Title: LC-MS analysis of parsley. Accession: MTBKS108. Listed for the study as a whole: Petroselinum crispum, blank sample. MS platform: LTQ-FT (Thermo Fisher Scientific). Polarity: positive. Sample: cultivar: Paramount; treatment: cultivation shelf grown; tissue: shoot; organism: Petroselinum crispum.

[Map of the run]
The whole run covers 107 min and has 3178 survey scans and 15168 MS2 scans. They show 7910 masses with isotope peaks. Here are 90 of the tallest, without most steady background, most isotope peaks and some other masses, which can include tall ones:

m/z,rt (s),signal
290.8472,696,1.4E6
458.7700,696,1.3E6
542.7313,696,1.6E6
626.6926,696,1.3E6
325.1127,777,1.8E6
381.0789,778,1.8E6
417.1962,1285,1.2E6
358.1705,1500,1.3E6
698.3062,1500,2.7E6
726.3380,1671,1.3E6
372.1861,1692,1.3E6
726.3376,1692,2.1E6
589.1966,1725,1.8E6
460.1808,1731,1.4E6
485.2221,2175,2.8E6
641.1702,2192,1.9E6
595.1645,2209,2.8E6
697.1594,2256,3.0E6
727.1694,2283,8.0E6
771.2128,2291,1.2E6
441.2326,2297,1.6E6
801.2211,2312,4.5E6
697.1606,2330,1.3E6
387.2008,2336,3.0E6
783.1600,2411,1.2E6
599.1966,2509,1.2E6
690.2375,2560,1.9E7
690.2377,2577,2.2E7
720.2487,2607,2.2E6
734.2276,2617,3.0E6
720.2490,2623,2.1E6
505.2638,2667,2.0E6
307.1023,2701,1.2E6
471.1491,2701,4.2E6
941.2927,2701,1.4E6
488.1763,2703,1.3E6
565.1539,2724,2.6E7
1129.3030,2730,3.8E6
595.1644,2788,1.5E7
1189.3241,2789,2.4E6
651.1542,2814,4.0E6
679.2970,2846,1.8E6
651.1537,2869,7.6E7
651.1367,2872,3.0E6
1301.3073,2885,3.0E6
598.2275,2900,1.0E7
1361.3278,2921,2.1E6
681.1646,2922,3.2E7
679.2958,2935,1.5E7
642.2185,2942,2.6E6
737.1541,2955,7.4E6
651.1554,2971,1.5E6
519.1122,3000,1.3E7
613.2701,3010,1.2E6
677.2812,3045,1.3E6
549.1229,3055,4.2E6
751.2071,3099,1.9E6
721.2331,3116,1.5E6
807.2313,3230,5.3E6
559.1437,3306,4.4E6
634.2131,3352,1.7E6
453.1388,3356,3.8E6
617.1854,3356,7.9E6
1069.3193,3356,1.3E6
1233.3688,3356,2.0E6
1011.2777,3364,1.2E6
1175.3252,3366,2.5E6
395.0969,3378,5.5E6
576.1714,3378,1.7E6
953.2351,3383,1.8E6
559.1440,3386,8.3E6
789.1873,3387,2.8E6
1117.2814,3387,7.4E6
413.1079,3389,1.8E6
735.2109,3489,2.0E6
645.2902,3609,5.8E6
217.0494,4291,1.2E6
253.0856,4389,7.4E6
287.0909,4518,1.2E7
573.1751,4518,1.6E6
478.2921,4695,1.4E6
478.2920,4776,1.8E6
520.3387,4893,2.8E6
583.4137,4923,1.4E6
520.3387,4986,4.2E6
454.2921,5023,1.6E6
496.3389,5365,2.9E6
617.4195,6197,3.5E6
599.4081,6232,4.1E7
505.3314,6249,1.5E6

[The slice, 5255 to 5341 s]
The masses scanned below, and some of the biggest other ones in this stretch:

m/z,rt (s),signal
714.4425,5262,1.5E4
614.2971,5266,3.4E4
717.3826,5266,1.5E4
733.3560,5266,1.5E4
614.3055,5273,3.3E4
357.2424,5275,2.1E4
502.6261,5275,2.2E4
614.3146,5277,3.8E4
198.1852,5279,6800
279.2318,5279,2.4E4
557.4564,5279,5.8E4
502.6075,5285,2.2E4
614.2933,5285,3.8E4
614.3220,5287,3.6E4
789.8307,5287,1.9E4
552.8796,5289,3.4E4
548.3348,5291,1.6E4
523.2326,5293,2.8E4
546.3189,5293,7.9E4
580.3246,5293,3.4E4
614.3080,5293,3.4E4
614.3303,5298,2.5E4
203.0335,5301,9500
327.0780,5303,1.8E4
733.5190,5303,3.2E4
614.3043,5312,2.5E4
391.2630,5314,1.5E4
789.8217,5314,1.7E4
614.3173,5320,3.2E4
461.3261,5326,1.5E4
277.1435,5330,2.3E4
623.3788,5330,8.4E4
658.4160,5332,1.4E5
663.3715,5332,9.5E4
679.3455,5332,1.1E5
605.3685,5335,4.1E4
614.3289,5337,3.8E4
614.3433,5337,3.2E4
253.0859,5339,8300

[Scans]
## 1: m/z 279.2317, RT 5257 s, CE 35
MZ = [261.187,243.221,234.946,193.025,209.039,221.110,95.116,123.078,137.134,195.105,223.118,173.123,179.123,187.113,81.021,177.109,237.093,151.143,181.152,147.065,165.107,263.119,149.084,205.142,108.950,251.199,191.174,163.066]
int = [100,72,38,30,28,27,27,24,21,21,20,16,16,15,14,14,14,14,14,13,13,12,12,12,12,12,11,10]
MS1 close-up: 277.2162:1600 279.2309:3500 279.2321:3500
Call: Best ion formula, uncertain: C18H31O2+. Much of the strong signal is not assigned to this ion.

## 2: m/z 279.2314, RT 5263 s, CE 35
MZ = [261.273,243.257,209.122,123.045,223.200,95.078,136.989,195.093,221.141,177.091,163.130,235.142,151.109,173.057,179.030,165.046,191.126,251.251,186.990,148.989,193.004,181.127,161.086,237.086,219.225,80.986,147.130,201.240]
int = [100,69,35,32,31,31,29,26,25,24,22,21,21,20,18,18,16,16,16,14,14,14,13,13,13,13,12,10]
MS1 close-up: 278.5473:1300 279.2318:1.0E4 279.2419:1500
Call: Best ion formula, uncertain: C18H31O2+. This scan alone may not settle the call. Much of the strong signal is not assigned to this ion.

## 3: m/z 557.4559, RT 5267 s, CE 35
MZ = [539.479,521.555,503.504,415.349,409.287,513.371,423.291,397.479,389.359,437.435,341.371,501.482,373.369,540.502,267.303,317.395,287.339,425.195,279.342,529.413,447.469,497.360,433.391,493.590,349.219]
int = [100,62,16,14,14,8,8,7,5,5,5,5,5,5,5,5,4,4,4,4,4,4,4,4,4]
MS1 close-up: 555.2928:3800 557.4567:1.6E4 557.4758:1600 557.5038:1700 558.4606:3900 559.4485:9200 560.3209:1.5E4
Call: Best ion formula, uncertain: C36H61O4+. This scan alone may not settle the call. Much of the strong signal is not assigned to this ion.

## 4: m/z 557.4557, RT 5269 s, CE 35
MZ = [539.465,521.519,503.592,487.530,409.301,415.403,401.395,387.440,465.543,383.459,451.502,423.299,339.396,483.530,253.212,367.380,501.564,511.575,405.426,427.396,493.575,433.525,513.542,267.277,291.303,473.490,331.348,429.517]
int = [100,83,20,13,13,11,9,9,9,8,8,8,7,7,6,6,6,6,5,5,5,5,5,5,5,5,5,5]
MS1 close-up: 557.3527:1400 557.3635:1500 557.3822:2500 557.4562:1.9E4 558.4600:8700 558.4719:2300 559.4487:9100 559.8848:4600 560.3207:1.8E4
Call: Best ion formula, uncertain: C36H61O4+. This scan alone may not settle the call. Much of the strong signal is not assigned to this ion.

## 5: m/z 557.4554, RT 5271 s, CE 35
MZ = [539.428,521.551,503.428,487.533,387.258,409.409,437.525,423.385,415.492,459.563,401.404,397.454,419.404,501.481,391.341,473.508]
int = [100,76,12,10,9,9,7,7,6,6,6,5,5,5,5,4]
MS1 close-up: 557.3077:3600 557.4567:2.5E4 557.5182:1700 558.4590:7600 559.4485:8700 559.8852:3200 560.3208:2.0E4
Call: Best ion formula, uncertain: C36H61O4+. This scan alone may not settle the call. Much of the strong signal is not assigned to this ion.

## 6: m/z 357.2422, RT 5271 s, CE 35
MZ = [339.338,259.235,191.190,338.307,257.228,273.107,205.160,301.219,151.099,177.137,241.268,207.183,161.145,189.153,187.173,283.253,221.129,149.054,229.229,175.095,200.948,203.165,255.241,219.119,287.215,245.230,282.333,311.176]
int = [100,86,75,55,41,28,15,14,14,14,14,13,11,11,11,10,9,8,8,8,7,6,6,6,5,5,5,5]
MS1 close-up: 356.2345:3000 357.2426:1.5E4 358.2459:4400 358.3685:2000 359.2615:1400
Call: Best ion formula, uncertain: C23H33O3+. Much of the strong signal is not assigned to this ion.

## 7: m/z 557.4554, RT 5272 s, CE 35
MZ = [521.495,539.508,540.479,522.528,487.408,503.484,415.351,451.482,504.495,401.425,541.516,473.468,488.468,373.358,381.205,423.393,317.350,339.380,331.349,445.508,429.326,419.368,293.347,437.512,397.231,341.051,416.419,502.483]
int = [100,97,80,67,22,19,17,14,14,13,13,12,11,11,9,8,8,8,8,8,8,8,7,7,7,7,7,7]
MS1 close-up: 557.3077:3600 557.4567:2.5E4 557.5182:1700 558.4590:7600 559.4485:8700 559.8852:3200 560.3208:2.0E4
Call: Best ion formula, uncertain: C36H61O4+. This scan alone may not settle the call. Much of the strong signal is not assigned to this ion.

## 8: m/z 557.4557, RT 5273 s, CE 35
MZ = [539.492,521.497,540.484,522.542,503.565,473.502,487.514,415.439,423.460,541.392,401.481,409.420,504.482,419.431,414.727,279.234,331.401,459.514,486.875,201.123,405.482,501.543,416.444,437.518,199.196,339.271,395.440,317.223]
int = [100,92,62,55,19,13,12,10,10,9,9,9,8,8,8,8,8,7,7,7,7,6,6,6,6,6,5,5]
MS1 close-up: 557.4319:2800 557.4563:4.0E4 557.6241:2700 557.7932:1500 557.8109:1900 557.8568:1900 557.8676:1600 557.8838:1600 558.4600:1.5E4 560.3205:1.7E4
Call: Best ion formula, uncertain: C36H61O4+. This scan alone may not settle the call. Much of the strong signal is not assigned to this ion.

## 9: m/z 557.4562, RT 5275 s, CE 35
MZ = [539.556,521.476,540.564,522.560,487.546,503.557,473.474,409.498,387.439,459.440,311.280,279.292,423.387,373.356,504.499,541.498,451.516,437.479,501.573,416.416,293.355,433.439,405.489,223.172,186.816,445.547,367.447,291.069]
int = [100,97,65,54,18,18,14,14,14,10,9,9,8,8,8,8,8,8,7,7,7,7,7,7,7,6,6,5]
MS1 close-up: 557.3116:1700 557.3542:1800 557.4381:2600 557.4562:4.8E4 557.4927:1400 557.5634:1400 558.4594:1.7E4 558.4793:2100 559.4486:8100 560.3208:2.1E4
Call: Best ion formula, uncertain: C36H61O4+. Much of the strong signal is not assigned to this ion.

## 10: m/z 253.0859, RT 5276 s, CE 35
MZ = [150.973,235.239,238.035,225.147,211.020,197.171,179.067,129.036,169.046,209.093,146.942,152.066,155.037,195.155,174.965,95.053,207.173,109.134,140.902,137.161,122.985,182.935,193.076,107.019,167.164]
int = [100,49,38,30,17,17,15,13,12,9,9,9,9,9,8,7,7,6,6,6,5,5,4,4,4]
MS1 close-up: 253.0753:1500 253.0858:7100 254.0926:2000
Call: Best ion formula, uncertain: C16H13O3+. This ion alone may not settle the call. Much of the strong signal is not assigned to this ion.

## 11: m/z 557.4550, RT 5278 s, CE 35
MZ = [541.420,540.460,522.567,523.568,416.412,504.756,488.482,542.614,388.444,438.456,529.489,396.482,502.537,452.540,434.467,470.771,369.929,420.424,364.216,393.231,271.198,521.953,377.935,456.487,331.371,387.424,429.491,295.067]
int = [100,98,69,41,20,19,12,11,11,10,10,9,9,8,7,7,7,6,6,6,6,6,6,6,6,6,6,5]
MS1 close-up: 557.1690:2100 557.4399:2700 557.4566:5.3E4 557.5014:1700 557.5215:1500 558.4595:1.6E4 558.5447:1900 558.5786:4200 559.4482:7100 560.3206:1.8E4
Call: Best ion formula, uncertain: C36H61O4+. This scan alone may not settle the call. Much of the strong signal is not assigned to this ion.

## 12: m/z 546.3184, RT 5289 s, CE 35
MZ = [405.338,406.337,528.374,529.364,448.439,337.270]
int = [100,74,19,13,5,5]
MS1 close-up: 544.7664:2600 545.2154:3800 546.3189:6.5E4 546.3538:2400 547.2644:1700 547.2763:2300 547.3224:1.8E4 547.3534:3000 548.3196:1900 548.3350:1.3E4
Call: Candidate ion formulas, none certain: C27H49NO8P+ 0.47.

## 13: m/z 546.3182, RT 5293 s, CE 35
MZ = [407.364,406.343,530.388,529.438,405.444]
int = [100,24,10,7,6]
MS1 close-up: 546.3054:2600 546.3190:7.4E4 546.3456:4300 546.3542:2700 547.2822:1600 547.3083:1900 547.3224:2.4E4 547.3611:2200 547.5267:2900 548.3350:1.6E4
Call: Candidate ion formulas, none certain: C30H48N3O2S2+ 0.15.

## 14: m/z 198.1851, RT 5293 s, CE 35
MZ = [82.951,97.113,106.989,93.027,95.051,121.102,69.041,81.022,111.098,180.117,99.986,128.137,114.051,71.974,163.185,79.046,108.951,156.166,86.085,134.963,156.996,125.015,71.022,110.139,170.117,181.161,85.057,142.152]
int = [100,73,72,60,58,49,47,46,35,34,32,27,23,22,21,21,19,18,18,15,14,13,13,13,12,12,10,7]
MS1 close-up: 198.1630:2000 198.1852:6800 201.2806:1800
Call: Best ion formula, uncertain: C12H24NO+. Much of the strong signal is not assigned to this ion.

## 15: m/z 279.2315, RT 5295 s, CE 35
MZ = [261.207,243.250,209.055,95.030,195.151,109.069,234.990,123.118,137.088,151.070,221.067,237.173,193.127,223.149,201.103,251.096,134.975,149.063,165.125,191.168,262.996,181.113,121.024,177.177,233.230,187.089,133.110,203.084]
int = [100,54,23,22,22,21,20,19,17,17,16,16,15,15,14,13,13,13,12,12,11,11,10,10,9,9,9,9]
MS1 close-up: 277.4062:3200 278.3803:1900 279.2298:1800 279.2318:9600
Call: Best ion formula, uncertain: C18H31O2+. Much of the strong signal is not assigned to this ion.

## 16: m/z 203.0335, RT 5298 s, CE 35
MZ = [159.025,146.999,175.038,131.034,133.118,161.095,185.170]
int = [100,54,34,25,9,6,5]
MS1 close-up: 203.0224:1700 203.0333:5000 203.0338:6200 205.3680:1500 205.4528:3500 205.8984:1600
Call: Likely inorganic or metal-containing ion. This scan alone may not settle the call. (p = 0.78) The spectrum may be mixed.

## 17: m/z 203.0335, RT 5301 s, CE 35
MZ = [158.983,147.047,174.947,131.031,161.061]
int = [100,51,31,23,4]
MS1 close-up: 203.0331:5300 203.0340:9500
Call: Likely inorganic or metal-containing ion. This scan alone may not settle the call. (p = 0.78)

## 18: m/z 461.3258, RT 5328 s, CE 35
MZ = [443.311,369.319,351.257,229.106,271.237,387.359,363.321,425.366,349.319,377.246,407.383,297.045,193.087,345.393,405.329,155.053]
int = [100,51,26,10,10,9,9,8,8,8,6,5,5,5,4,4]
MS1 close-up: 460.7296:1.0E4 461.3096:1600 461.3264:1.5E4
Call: Best ion formula, uncertain: C28H45O5+.

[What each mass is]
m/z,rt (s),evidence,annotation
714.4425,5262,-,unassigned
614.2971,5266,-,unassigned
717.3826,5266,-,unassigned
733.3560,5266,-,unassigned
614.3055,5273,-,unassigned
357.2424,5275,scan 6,tentatively C23H33O3+ (the spectrum may be mixed)
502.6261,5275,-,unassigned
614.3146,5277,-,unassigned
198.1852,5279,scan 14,tentatively C12H24NO+ (the spectrum may be mixed)
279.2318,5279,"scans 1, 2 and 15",tentatively C18H31O2+ (the spectrum may be mixed)
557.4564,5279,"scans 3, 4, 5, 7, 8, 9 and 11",tentatively C36H61O4+ (the spectrum may be mixed)
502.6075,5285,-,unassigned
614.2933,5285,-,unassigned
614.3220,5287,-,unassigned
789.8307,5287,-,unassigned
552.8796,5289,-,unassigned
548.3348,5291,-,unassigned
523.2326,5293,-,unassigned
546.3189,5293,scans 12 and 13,unassigned
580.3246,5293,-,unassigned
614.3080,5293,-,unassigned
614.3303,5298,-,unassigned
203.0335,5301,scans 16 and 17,probably an inorganic or metal-containing ion
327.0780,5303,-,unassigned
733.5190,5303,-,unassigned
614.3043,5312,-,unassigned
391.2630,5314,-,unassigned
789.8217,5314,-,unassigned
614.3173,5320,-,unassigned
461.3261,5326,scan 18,tentatively C28H45O5+
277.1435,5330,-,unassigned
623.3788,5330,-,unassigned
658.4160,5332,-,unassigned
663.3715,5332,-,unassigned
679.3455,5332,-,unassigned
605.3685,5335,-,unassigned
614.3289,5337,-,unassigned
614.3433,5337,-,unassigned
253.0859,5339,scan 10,tentatively C16H13O3+ (the spectrum may be mixed)